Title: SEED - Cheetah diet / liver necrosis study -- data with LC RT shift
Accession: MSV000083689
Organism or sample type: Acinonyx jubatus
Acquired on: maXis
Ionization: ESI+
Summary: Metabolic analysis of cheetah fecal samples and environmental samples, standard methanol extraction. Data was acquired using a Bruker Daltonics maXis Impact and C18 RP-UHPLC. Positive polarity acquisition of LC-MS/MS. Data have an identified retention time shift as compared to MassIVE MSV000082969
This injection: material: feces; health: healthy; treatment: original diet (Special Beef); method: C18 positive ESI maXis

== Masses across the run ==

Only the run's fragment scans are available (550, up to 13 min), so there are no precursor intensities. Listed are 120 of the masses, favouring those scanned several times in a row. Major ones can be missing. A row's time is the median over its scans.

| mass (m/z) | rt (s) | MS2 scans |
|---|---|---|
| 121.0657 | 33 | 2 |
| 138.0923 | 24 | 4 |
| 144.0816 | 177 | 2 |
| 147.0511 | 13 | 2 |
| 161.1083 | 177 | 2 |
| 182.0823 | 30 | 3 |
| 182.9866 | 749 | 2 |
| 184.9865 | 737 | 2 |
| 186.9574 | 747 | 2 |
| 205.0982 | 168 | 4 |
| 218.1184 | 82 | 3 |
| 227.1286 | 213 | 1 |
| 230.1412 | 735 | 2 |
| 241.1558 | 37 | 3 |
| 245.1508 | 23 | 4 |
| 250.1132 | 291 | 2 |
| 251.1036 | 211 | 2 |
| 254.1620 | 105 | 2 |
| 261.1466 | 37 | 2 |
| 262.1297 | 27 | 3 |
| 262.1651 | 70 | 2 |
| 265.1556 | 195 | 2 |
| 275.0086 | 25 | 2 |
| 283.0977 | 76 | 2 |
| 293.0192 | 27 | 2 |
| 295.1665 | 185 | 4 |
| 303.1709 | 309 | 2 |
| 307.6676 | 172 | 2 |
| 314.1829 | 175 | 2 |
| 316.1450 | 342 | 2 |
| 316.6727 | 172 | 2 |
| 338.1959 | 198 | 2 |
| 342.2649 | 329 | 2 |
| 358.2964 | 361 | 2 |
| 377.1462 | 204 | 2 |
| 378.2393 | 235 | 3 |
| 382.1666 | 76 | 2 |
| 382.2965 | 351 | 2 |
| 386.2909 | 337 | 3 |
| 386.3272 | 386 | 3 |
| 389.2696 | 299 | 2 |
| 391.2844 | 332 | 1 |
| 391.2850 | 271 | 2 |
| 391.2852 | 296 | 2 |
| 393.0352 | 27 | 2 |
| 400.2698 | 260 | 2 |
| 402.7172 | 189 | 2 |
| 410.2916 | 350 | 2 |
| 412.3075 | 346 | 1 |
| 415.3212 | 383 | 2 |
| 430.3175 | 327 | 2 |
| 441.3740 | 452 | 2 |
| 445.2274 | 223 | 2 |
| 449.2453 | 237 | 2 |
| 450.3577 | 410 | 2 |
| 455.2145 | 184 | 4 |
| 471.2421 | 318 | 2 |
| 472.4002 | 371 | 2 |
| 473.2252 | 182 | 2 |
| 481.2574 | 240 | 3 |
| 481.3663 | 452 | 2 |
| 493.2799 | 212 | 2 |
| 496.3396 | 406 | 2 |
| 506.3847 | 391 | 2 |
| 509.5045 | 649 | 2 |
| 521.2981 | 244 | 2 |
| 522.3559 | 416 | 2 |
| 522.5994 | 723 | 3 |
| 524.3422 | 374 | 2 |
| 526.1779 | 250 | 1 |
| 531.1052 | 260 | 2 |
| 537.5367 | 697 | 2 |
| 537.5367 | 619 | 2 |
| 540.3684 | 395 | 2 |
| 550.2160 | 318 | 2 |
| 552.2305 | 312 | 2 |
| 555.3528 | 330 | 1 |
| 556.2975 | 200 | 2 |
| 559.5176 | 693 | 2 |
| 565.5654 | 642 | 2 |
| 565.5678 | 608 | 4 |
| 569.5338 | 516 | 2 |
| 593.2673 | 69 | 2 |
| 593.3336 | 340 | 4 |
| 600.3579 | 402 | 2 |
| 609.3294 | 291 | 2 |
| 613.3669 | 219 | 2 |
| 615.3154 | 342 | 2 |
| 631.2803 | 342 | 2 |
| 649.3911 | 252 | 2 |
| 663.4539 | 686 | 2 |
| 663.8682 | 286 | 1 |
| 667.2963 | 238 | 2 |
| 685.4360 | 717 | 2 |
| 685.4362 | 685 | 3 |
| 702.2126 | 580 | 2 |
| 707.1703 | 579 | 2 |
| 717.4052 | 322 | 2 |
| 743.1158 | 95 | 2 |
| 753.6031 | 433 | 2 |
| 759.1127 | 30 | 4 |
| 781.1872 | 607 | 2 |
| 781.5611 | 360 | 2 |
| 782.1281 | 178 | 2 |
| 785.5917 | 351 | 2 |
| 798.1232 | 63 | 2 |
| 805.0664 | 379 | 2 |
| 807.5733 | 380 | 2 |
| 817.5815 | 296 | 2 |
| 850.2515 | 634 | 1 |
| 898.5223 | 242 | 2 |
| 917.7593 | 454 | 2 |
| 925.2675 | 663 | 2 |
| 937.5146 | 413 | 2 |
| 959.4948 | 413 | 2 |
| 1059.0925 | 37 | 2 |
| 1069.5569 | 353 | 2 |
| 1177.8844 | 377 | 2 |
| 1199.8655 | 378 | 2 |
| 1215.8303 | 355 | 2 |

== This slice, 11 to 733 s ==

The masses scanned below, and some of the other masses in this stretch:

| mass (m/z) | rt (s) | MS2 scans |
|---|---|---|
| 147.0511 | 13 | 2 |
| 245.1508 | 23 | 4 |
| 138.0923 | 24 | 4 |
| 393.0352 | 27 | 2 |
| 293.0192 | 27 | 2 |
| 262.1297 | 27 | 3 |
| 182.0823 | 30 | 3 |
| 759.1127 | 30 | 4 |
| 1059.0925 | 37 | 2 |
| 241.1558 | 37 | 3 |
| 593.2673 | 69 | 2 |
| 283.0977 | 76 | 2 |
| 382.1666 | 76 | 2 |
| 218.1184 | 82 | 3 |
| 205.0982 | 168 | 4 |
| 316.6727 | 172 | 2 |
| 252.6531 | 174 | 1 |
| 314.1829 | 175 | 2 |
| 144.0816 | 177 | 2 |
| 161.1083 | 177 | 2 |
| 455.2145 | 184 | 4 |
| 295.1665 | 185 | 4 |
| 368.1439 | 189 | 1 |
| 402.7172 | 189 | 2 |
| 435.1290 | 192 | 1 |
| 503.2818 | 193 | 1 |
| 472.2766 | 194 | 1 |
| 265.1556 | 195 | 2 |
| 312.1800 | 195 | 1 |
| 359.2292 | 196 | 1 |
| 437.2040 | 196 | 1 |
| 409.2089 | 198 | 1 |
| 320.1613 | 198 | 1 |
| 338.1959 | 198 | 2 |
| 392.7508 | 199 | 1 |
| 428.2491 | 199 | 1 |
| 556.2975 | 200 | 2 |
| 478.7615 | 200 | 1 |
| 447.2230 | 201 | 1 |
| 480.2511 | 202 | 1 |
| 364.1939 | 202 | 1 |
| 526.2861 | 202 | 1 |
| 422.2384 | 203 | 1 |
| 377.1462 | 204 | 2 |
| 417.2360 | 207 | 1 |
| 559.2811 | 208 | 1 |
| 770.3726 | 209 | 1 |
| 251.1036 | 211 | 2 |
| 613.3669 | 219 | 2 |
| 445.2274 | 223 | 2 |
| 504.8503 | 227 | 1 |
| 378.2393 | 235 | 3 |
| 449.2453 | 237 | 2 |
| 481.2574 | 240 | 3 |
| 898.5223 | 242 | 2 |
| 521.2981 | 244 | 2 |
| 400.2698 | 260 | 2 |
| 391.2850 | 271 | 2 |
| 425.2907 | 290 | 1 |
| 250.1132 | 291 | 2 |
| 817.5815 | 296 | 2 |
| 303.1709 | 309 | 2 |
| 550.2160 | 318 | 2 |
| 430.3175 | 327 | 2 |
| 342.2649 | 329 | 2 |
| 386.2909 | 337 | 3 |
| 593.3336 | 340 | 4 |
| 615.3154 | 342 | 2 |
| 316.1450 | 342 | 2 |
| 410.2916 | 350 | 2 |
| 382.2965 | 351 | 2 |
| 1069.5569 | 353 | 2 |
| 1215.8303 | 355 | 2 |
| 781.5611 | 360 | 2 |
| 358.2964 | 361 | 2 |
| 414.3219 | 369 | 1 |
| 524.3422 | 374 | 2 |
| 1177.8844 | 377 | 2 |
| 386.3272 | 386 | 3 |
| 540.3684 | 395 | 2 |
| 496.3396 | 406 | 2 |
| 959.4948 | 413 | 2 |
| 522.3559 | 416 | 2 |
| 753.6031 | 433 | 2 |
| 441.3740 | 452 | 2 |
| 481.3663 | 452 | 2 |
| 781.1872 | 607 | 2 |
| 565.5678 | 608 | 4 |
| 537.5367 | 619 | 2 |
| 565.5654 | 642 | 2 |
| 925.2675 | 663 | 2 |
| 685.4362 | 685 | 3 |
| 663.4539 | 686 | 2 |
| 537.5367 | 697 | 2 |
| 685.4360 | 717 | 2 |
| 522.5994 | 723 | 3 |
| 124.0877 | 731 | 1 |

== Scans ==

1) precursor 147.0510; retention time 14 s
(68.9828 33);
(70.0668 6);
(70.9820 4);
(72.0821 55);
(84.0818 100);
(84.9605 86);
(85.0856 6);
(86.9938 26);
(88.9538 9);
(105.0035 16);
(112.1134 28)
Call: Losses from the precursor: C3H6 to 105.0035. No formula scored well. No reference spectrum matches.

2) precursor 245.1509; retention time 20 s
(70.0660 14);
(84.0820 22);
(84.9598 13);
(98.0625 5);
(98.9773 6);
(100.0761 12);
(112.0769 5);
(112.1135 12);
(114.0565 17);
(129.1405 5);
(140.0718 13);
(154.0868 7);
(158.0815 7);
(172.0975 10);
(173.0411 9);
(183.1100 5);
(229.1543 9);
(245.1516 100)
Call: Ion formula probably C11H21N2O4+. A better scan would help confirm this. Estimated probability 0.88.
Annotated peaks: 70.0660 C4H8N+ | 84.0820 C5H10N+ | 100.0761 C5H10NO+ | 112.0769 C6H10NO+ | 112.1135 C7H14N+ | 114.0565 C5H8NO2+ | 129.1405 C7H17N2+ | 140.0718 C7H10NO2+ | 154.0868 C8H12NO2+ (loss of C3H9NO2) | 158.0815 C7H12NO3+ (loss of C4H9NO) | 172.0975 C8H14NO3+ (loss of C3H7NO) | 245.1516 C11H21N2O4+ (precursor)

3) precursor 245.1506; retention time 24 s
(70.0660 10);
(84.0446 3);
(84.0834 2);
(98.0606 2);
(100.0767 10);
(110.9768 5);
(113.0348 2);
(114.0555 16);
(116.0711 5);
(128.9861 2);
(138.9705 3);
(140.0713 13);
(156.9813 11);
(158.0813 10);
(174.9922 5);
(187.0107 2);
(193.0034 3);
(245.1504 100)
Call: Composition C11H21N2O4+; not identified further. A better scan would help confirm this. Estimated probability 0.97.
Annotated peaks: 70.0660 C4H8N+ | 84.0446 C4H6NO+ | 98.0606 C5H8NO+ | 100.0767 C5H10NO+ | 113.0348 C4H5N2O2+ | 114.0555 C5H8NO2+ | 116.0711 C5H10NO2+ | 140.0713 C7H10NO2+ | 158.0813 C7H12NO3+ (loss of C4H9NO) | 245.1504 C11H21N2O4+ (precursor)

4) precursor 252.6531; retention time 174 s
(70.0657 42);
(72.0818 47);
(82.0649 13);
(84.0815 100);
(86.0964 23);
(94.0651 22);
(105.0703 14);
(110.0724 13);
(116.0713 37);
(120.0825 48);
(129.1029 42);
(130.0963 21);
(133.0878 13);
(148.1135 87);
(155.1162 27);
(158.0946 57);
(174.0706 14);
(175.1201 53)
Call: No formula scored well. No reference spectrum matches.

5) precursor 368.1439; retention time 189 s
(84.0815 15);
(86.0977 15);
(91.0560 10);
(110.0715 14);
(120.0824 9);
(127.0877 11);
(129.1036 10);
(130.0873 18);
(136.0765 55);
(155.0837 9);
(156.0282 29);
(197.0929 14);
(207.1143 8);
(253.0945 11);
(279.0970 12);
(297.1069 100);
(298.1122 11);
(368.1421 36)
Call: C14H23N3NaO7+; most likely C14H23N3O7 as [M+Na]+. No structure assigned. Another ion of the same compound would help confirm this. Estimated probability 0.93.
Annotated peaks: 84.0815 C5H10N+ | 86.0977 C5H12N+ | 110.0715 C5H8N3+ | 120.0824 C8H10N+ | 127.0877 C6H11N2O+ | 129.1036 C6H13N2O+ | 130.0873 C6H12NO2+ | 136.0765 C8H10NO+ | 156.0282 C4H7NNaO4+ | 197.0929 C9H13N2O3+ | 207.1143 C11H15N2O2+ | 279.0970 C11H16N2NaO5+ (loss of C3H7NO2) | 297.1069 C11H18N2NaO6+ (loss of C3H5NO) | 368.1421 C14H23N3NaO7+ (precursor)

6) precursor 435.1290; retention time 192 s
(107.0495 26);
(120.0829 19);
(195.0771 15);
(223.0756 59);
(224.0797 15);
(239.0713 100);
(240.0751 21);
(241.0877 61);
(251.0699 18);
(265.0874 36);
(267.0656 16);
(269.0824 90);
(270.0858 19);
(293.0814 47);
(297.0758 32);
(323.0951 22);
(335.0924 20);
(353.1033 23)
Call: No formula scored well. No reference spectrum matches.

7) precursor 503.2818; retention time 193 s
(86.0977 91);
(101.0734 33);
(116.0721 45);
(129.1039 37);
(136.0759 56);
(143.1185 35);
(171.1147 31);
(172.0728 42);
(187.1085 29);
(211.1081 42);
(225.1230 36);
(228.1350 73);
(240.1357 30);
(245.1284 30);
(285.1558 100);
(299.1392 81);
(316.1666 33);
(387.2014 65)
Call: Ion formula probably C21H39N6O8+. Another ion of the same compound would help confirm this. Estimated probability 0.56.
Annotated peaks: 86.0977 C5H12N+ | 116.0721 C5H10NO2+ | 129.1039 C6H13N2O+ | 136.0759 C8H10NO+ | 143.1185 C7H15N2O+ | 171.1147 C8H15N2O2+ | 172.0728 C6H10N3O3+ | 187.1085 C8H15N2O3+ | 211.1081 C10H15N2O3+ | 228.1350 C10H18N3O3+ | 240.1357 C11H18N3O3+ | 299.1392 C14H21NO6+•

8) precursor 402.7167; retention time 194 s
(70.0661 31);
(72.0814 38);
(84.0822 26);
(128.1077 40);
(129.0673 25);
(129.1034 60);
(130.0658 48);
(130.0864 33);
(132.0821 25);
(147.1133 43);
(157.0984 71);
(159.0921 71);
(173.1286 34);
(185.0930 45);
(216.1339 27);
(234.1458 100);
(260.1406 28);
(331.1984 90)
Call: Fragments with one fitting formula: 159.0921 C10H11N2+, 147.1133 C6H15N2O2+, 132.0821 C9H10N+, 130.0658 C9H8N+, 84.0822 C5H10N+, 72.0814 C4H10N+, 70.0661 C4H8N+. No formula scored well. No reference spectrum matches.

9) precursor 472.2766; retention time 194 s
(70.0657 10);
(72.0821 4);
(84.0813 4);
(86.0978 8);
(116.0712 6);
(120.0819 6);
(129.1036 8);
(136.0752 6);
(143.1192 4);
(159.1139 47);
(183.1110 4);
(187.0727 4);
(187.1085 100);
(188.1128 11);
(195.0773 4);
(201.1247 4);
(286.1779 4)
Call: Ion formula probably C21H38N5O7+. Estimated probability 0.53.
Annotated peaks: 70.0657 C4H8N+ | 72.0821 C4H10N+ | 84.0813 C5H10N+ | 86.0978 C5H12N+ | 116.0712 C5H10NO2+ | 120.0819 C8H10N+ | 129.1036 C6H13N2O+ | 143.1192 C7H15N2O+ | 159.1139 C7H15N2O2+ | 183.1110 C4H15N4O4+ | 187.0727 C7H11N2O4+ | 187.1085 C8H15N2O3+ | 195.0773 C9H11N2O3+ | 201.1247 C9H17N2O3+ | 286.1779 C13H24N3O4+

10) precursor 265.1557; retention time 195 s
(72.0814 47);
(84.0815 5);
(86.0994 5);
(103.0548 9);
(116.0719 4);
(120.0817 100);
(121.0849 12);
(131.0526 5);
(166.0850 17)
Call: C14H21N2O3+; most likely C14H20N2O3 as [M+H]+. No structure assigned. Estimated probability 0.98.
Candidates for C14H20N2O3 [M+H]+, with the chance of each: Valylphenylalanine, CC(C)C(N)C(=O)NC(Cc1ccccc1)C(=O)O 0.10 | not listed 0.90
Annotated peaks: 72.0814 C4H10N+ | 84.0815 C5H10N+ | 103.0548 C8H7+ | 116.0719 C5H10NO2+ | 120.0817 C8H10N+

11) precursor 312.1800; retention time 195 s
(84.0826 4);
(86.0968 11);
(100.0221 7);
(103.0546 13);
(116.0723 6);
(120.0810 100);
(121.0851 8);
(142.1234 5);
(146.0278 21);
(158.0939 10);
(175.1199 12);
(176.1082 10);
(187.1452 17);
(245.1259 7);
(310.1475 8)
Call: Fragments with one fitting formula: 120.0810 C8H10N+, 116.0723 C5H10NO2+, 103.0546 C8H7+, 86.0968 C5H12N+. No formula scored well. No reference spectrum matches.

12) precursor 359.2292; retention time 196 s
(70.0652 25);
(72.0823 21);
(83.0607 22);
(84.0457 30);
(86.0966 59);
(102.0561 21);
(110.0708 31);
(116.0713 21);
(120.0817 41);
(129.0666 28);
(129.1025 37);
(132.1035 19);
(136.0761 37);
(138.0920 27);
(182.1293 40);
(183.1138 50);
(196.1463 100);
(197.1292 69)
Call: Tentatively Gln-Val-Leu, CC(C)CC(NC(=O)C(NC(=O)C(N)CCC(N)=O)C(C)C)C(=O)O or a related isomer (C16H30N4O5, [M+H]+). Estimated probability 0.51.
Annotated peaks: 70.0652 C4H8N+ | 72.0823 C4H10N+ | 83.0607 C4H7N2+ | 84.0457 C4H6NO+ | 86.0966 C5H12N+ | 102.0561 C4H8NO2+ | 110.0708 C5H8N3+ | 116.0713 C5H10NO2+ | 120.0817 C8H10N+ | 129.0666 C5H9N2O2+ | 129.1025 C6H13N2O+ | 132.1035 C6H14NO2+ | 136.0761 C8H10NO+ | 138.0920 C8H12NO+ | 182.1293 C9H16N3O+ | 183.1138 C9H15N2O2+ | 196.1463 C10H18N3O+ | 197.1292 C10H17N2O2+

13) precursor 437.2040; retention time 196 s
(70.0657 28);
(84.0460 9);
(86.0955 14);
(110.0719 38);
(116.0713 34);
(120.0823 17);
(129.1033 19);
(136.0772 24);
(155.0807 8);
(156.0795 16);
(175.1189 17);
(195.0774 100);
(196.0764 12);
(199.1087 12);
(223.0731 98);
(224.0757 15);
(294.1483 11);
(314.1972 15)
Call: Fragments with one fitting formula: 136.0772 C8H10NO+, 120.0823 C8H10N+, 116.0713 C5H10NO2+, 84.0460 C4H6NO+, 70.0657 C4H8N+. Candidate ion formulas, none certain: C20H29N4O7+, score 0.09. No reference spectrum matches.

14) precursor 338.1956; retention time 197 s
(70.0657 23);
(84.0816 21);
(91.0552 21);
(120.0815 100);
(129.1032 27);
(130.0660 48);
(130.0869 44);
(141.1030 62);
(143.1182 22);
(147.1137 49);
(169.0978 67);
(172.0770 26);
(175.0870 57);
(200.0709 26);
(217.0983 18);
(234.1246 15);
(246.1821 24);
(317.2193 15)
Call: Fragments with one fitting formula: 130.0660 C9H8N+, 120.0815 C8H10N+, 91.0552 C7H7+, 84.0816 C5H10N+, 70.0657 C4H8N+. No formula scored well. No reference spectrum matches.

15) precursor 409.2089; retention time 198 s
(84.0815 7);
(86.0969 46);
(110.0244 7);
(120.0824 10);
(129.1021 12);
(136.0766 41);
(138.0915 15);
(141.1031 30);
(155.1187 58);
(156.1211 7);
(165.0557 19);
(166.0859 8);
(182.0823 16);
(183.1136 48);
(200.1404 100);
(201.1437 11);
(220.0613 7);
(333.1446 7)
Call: Tentatively Asn-Leu-Tyr, CC(C)CC(NC(=O)C(N)CC(N)=O)C(=O)NC(Cc1ccc(O)cc1)C(=O)O or a related isomer (C19H28N4O6, [M+H]+). Estimated probability 0.52.
Candidates for C19H28N4O6 [M+H]+, with the chance of each: Asn-Leu-Tyr, CC(C)CC(NC(=O)C(N)CC(N)=O)C(=O)NC(Cc1ccc(O)cc1)C(=O)O 0.42 | Asn-Ile-Tyr, CCC(C)C(NC(=O)C(N)CC(N)=O)C(=O)NC(Cc1ccc(O)cc1)C(=O)O 0.10 | not listed 0.48
Annotated peaks: 84.0815 C5H10N+ | 86.0969 C5H12N+ | 110.0244 C5H4NO2+ | 120.0824 C8H10N+ | 129.1021 C6H13N2O+ | 136.0766 C8H10NO+ | 138.0915 C8H12NO+ | 141.1031 C7H13N2O+ | 155.1187 C8H15N2O+ | 165.0557 C9H9O3+ | 182.0823 C9H12NO3+ | 183.1136 C9H15N2O2+ | 200.1404 C9H18N3O2+ | 220.0613 C11H10NO4+ | 333.1446 C17H21N2O5+ (loss of C2H8N2O)

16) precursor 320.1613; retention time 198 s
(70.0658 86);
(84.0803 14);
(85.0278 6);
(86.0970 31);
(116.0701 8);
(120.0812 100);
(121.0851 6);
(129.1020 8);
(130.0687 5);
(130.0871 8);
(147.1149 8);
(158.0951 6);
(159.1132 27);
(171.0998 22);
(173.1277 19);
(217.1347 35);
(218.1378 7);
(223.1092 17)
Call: Likely Pro-Phe-Gly, O=C(O)CNC(=O)C(Cc1ccccc1)NC(=O)C1CCCN1 or a close isomer (C16H21N3O4, [M+H]+). Estimated probability 0.72.
Annotated peaks: 70.0658 C4H8N+ | 84.0803 C5H10N+ | 86.0970 C5H12N+ | 120.0812 C8H10N+ | 129.1020 C6H13N2O+ | 130.0871 C6H12NO2+ | 147.1149 C6H15N2O2+ | 159.1132 C7H15N2O2+ | 217.1347 C13H17N2O+ | 223.1092 C11H15N2O3+ (loss of C5H7NO)

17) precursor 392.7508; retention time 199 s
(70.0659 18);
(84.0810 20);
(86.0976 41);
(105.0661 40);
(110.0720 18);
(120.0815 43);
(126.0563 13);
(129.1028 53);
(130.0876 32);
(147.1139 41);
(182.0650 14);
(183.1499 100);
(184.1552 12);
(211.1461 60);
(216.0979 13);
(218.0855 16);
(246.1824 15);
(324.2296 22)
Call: Fragments with one fitting formula: 130.0876 C6H12NO2+, 126.0563 C6H8NO2+, 120.0815 C8H10N+, 105.0661 C3H9N2O2+, 86.0976 C5H12N+, 84.0810 C5H10N+, 70.0659 C4H8N+. No formula scored well. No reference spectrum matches.

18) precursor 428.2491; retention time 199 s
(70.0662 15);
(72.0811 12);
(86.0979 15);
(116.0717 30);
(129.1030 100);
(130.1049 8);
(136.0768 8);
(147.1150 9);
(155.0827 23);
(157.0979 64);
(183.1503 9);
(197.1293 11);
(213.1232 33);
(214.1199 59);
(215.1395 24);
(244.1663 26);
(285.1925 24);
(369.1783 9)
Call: Ion formula probably C19H34N5O6+. Estimated probability 0.65.
Annotated peaks: 70.0662 C4H8N+ | 72.0811 C4H10N+ | 86.0979 C5H12N+ | 116.0717 C5H10NO2+ | 129.1030 C6H13N2O+ | 136.0768 C8H10NO+ | 155.0827 C7H11N2O2+ | 157.0979 C7H13N2O2+ | 183.1503 C10H19N2O+ | 197.1293 C10H17N2O2+ | 214.1199 C9H16N3O3+ | 215.1395 C10H19N2O3+ | 244.1663 C11H22N3O3+ | 285.1925 C13H25N4O3+ | 369.1783 C16H25N4O6+ (loss of C3H9N)

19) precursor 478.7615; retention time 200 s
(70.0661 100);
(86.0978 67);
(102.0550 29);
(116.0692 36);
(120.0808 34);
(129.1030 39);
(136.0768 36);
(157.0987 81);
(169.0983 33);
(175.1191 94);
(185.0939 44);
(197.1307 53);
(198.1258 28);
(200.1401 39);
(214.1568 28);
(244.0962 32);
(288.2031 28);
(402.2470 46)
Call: Fragments with one fitting formula: 102.0550 C4H8NO2+, 86.0978 C5H12N+, 70.0661 C4H8N+. No formula scored well. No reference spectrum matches.

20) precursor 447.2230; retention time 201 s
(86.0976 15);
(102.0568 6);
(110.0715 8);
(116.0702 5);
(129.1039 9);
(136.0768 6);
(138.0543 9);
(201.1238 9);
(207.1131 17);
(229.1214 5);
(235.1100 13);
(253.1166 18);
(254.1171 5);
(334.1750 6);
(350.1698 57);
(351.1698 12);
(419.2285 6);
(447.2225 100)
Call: C20H32N4NaO6+; most likely C20H32N4O6 as [M+Na]+. No structure assigned. A better scan would help confirm this. Estimated probability 0.83.
Annotated peaks: 86.0976 C5H12N+ | 110.0715 C5H8N3+ | 129.1039 C6H13N2O+ | 136.0768 C8H10NO+ | 201.1238 C9H17N2O3+ | 229.1214 C13H18NaO2+ | 334.1750 C15H25N3NaO4+ | 350.1698 C15H25N3NaO5+ (loss of C5H7NO) | 419.2285 C19H32N4NaO5+ (loss of CO) | 447.2225 C20H32N4NaO6+ (precursor)

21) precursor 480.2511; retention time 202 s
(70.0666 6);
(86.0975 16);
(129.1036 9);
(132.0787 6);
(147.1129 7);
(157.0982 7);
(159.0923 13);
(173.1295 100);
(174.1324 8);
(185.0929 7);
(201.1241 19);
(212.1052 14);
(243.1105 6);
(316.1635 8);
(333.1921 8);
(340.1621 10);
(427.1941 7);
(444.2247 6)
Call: Fragments with one fitting formula: 159.0923 C10H11N2+, 147.1129 C6H15N2O2+, 129.1036 C6H13N2O+, 86.0975 C5H12N+, 70.0666 C4H8N+. No formula scored well. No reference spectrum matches.

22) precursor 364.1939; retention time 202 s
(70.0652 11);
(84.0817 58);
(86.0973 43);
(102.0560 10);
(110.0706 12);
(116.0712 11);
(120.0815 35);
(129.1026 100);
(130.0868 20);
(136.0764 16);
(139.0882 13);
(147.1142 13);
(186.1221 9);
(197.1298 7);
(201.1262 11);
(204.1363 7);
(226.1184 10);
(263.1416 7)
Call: Fragments with one fitting formula: 139.0882 C7H11N2O+, 120.0815 C8H10N+, 116.0712 C5H10NO2+, 102.0560 C4H8NO2+, 86.0973 C5H12N+, 84.0817 C5H10N+, 70.0652 C4H8N+. No formula scored well. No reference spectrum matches.

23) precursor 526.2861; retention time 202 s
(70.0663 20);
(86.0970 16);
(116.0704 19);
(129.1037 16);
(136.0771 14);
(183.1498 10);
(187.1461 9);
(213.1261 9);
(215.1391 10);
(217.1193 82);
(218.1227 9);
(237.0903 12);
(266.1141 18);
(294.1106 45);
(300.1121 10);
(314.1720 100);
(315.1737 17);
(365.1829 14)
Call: Fragments with one fitting formula: 136.0771 C8H10NO+, 129.1037 C6H13N2O+, 116.0704 C5H10NO2+, 86.0970 C5H12N+, 70.0663 C4H8N+. No formula scored well. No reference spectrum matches.

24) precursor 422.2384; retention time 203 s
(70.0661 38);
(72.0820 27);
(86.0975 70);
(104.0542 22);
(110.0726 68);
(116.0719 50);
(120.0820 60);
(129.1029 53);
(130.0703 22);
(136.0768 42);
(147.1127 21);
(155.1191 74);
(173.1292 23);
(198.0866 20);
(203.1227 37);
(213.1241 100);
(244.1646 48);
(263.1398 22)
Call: Fragments with one fitting formula: 147.1127 C6H15N2O2+, 120.0820 C8H10N+, 116.0719 C5H10NO2+, 86.0975 C5H12N+, 72.0820 C4H10N+, 70.0661 C4H8N+. No formula scored well. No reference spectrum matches.

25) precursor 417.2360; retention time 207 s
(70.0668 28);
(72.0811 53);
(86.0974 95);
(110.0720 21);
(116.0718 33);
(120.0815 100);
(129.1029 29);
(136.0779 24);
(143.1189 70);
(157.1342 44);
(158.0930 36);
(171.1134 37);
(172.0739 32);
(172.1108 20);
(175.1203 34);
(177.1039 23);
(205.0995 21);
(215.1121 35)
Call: C18H33N4O7+; most likely C18H32N4O7 as [M+H]+. No structure assigned. A better scan would help confirm this. Estimated probability 0.88.
Candidates for C18H32N4O7 [M+H]+, with the chance of each: CCC(C)C(NC(=O)C(C)NC(=O)C(CC(=O)O)NC(=O)C(N)C(C)C)C(=O)O (in silico) 0.05 | CC(C)CC(NC(=O)C(C)NC(=O)C(CC(=O)O)NC(=O)C(N)C(C)C)C(=O)O (in silico) 0.05 | not listed 0.90
Annotated peaks: 72.0811 C4H10N+ | 86.0974 C5H12N+ | 110.0720 C5H8N3+ | 116.0718 C5H10NO2+ | 120.0815 C8H10N+ | 129.1029 C6H13N2O+ | 143.1189 C7H15N2O+ | 157.1342 C8H17N2O+ | 158.0930 C6H12N3O2+ | 171.1134 C8H15N2O2+ | 175.1203 C6H15N4O2+ | 177.1039 C10H13N2O+ | 205.0995 C11H13N2O2+

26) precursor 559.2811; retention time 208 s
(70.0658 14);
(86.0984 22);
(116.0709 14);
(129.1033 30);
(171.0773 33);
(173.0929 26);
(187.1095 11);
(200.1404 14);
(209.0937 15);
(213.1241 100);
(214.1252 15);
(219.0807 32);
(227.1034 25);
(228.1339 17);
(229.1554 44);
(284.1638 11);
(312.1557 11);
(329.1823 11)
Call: Fragments with one fitting formula: 116.0709 C5H10NO2+, 70.0658 C4H8N+. No formula scored well. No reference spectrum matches.

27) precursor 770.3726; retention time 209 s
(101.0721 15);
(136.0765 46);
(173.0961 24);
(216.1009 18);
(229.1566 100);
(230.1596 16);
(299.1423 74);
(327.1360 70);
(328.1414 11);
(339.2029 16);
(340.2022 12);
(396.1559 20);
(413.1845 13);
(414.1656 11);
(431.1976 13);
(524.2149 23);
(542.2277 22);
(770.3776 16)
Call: Fragments with one fitting formula: 101.0721 C4H9N2O+. No formula scored well. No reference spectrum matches.

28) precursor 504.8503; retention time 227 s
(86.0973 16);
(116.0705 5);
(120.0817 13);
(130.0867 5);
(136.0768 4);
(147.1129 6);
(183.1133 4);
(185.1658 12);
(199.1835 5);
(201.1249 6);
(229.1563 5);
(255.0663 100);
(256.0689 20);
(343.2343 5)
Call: Fragments with one fitting formula: 147.1129 C6H15N2O2+, 120.0817 C8H10N+, 86.0973 C5H12N+. No formula scored well. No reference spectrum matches.

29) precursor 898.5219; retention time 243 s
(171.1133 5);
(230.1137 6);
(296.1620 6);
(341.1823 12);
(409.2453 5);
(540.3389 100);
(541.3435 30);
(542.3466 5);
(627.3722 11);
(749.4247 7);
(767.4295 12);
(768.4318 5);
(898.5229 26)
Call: Ion formula probably C41H72N9O13+. Estimated probability 0.57.
Annotated peaks: 171.1133 C8H15N2O2+ | 767.4295 C35H59N8O11+ | 898.5229 C41H72N9O13+ (precursor)

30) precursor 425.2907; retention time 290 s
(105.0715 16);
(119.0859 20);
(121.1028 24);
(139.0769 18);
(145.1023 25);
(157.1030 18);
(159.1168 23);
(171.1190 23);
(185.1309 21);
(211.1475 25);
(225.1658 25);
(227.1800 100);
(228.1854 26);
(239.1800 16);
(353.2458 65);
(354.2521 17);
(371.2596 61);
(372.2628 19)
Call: C24H41O6+; most likely C24H40O6 as [M+H]+. No structure assigned. Estimated probability 0.92. Likely class: Steroids and steroid derivatives.
Candidates for C24H40O6 [M+H]+, with the chance of each: CC(CCC(=O)O)C1CCC2C3C(O)C(O)C4CC(O)CCC4(C)C3CC(O)C12C 0.17 | CC(CCC(=O)O)C1(O)CCC2C3C(O)CC4CC(O)CCC4(C)C3CC(O)C21C 0.12 | CC(CCC(=O)O)C1C(O)CC2C3C(O)CC4CC(O)CCC4(C)C3CC(O)C21C 0.08 | 1beta-Hydroxycholic acid, CC(CCC(=O)O)C1CCC2C3C(O)CC4CC(O)CC(O)C4(C)C3CC(O)C12C 0.08 | not listed 0.55
Annotated peaks: 105.0715 C8H9+ | 119.0859 C9H11+ | 121.1028 C9H13+ | 139.0769 C8H11O2+ | 145.1023 C11H13+ | 157.1030 C12H13+ | 159.1168 C12H15+ | 171.1190 C13H15+ | 225.1658 C17H21+ | 227.1800 C17H23+ | 371.2596 C24H35O3+ (loss of 3 H2O)

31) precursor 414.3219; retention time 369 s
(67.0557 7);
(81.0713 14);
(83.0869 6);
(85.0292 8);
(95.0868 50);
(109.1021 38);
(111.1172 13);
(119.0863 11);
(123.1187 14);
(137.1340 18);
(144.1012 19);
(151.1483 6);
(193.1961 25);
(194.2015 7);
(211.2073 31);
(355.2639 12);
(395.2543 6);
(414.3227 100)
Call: Composition C23H44NO5+; not identified further. Estimated probability 0.99.
Annotated peaks: 67.0557 C5H7+ | 81.0713 C6H9+ | 83.0869 C6H11+ | 85.0292 C4H5O2+ | 95.0868 C7H11+ | 109.1021 C8H13+ | 111.1172 C8H15+ | 119.0863 C9H11+ | 123.1187 C9H15+ | 137.1340 C10H17+ | 151.1483 C11H19+ | 193.1961 C14H25+ | 211.2073 C14H27O+ | 414.3227 C23H44NO5+ (precursor)

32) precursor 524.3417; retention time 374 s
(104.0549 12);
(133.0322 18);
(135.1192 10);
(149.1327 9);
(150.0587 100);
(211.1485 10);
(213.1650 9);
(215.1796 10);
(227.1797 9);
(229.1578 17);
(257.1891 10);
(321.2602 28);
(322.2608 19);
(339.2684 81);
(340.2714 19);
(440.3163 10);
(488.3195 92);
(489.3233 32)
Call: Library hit: Met-DCA; C29H49NO5S; [M+H]+; OC1CC2C(CCC3CC(O)CCC32C)C2CCC(C(C)CCC(=O)NC(CCSC)C(=O)O)C12C.
Annotated peaks: 133.0322 C5H9O2S+ from *C(CCSC)C(=O)O | 149.1327 C11H17+ | 150.0587 C5H12NO2S+ from *NC(CCSC)C(=O)O | 211.1485 C16H19+ | 213.1650 C16H21+ | 215.1796 C16H23+ | 227.1797 C17H23+ | 322.2608 C16H36NO5+ | 339.2684 C24H35O+ | 440.3163 C28H42NO3+ | 488.3195 C29H46NO3S+ (loss of 2 H2O)

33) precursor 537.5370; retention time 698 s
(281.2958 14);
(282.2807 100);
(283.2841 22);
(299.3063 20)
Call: Tentatively N-[2-(hexadecanoylamino)ethyl]hexadecanamide, CCCCCCCCCCCCCCCC(=O)NCCNC(=O)CCCCCCCCCCCCCCC or a related isomer (C34H68N2O2, [M+H]+). Estimated probability 0.68.
Annotated peaks: 281.2958 C18H37N2+ | 282.2807 C18H36NO+ | 299.3063 C18H39N2O+

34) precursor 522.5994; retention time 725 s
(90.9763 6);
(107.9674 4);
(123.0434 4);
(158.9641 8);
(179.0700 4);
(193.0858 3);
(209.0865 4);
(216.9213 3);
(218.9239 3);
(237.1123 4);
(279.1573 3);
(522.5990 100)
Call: Ion formula probably C36H76N+.

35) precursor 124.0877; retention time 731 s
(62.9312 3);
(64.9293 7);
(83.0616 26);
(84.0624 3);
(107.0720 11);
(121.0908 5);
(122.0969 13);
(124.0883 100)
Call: Composition C6H10N3+; not identified further. A better scan would help confirm this.

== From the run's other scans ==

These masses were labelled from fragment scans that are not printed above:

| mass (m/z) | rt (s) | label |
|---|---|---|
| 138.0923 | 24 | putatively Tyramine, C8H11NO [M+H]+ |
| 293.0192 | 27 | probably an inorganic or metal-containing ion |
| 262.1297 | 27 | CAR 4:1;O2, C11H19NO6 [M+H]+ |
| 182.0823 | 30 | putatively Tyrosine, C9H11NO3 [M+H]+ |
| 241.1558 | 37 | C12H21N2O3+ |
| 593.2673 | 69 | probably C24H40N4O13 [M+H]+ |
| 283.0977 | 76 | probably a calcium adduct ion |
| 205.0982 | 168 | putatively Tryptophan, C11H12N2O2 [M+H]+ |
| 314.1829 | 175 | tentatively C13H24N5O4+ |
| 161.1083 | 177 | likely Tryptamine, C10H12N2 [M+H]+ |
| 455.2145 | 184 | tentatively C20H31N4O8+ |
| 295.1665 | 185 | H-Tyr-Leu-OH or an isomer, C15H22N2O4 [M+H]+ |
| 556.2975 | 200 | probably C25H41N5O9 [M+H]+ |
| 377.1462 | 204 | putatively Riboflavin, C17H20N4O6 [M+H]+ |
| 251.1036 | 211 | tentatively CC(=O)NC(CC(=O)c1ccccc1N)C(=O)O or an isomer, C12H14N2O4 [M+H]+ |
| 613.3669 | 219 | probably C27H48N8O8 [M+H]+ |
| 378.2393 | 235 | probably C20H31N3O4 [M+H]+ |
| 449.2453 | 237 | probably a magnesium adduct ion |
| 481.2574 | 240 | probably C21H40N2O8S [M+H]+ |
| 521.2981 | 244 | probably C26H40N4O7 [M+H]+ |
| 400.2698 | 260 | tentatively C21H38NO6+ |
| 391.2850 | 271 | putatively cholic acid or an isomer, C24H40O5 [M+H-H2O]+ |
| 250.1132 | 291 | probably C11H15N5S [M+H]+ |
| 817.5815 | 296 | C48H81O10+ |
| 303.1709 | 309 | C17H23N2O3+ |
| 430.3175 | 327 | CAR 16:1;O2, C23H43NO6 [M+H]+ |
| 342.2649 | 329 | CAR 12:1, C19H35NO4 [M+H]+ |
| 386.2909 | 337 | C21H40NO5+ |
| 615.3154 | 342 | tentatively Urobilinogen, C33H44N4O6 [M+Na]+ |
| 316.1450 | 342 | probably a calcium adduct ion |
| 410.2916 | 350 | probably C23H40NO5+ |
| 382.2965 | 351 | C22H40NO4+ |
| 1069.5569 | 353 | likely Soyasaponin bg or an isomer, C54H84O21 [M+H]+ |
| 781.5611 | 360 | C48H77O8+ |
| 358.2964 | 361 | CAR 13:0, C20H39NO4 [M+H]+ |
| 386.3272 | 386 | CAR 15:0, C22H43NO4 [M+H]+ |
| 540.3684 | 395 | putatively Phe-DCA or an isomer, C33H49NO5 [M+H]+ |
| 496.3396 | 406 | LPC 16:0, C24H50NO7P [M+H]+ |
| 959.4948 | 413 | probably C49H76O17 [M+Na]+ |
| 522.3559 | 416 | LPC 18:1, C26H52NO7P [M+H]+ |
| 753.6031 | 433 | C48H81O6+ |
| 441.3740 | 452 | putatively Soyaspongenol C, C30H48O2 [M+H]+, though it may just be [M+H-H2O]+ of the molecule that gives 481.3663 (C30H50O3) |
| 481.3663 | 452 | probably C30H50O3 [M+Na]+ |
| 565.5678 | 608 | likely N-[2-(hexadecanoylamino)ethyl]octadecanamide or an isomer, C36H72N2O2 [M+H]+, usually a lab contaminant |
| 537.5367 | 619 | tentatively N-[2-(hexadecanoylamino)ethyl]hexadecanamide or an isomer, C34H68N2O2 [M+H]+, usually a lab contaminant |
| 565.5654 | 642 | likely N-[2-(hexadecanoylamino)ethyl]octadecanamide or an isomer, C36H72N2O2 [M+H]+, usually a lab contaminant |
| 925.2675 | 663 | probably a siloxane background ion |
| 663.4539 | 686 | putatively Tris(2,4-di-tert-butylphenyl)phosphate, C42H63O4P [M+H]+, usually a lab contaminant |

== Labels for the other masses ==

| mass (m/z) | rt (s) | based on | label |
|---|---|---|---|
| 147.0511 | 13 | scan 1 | unknown |
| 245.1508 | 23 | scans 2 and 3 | tentatively C11H21N2O4+ |
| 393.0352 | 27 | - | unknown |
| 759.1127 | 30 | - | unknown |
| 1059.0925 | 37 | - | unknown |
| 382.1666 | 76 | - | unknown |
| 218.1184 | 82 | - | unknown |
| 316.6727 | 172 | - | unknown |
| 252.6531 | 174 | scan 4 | unknown |
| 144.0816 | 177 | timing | probably [M+H-NH3]+ of the molecule that gives 161.1083 (likely Tryptamine) |
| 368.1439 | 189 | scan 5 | probably C14H23N3O7 [M+Na]+ |
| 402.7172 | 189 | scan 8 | unknown |
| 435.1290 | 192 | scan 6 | unknown |
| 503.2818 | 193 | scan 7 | tentatively C21H39N6O8+ |
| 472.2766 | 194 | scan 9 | tentatively C21H38N5O7+ |
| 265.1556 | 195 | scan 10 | probably C14H20N2O3 [M+H]+ |
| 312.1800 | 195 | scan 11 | unknown |
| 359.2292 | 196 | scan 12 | tentatively Gln-Val-Leu or an isomer, C16H30N4O5 [M+H]+ |
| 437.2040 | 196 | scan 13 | unknown |
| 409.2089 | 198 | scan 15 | tentatively Asn-Leu-Tyr or an isomer, C19H28N4O6 [M+H]+ |
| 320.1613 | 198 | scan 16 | likely Pro-Phe-Gly or an isomer, C16H21N3O4 [M+H]+ |
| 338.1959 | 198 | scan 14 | unknown |
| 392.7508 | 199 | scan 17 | unknown |
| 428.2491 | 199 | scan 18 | tentatively C19H34N5O6+ |
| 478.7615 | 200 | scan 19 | unknown |
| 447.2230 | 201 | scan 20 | probably C20H32N4O6 [M+Na]+ |
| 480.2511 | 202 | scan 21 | unknown |
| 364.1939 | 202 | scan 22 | unknown |
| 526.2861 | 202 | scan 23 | unknown |
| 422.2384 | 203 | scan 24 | unknown |
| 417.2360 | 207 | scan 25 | probably C18H32N4O7 [M+H]+ |
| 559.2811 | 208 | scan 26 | unknown |
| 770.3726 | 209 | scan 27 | unknown |
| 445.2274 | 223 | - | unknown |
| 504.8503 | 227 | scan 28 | unknown |
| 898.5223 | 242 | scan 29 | tentatively C41H72N9O13+ |
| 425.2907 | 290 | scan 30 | probably C24H40O6 [M+H]+ |
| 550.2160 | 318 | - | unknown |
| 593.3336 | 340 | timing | probably [M+H]+ of the molecule that gives 615.3154 (tentatively Urobilinogen) |
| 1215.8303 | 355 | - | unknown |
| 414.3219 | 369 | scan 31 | C23H44NO5+ |
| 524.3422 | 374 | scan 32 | putatively Met-DCA, C29H49NO5S [M+H]+ |
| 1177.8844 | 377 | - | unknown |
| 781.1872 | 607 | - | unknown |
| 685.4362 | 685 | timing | probably [M+Na]+ of the molecule that gives 663.4539 (putatively Tris(2,4-di-tert-butylphenyl)phosphate), usually a lab contaminant |
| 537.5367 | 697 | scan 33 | tentatively N-[2-(hexadecanoylamino)ethyl]hexadecanamide or an isomer, C34H68N2O2 [M+H]+, usually a lab contaminant |
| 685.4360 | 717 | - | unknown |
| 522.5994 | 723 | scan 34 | tentatively C36H76N+ |
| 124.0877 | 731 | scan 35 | probably C6H10N3+ |

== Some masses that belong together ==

- At 177 s, 2 masses probably come from one molecule, likely Tryptamine (C10H12N2): 161.1083 [M+H]+ and 144.0816 [M+H-NH3]+.
- At 342 s, 2 masses probably come from one molecule, tentatively Urobilinogen (C33H44N4O6): 615.3154 [M+Na]+ and 593.3336 [M+H]+.
- At 686 s, 2 masses probably come from one molecule, putatively Tris(2,4-di-tert-butylphenyl)phosphate (C42H63O4P), usually a lab contaminant: 663.4539 [M+H]+ and 685.4362 [M+Na]+.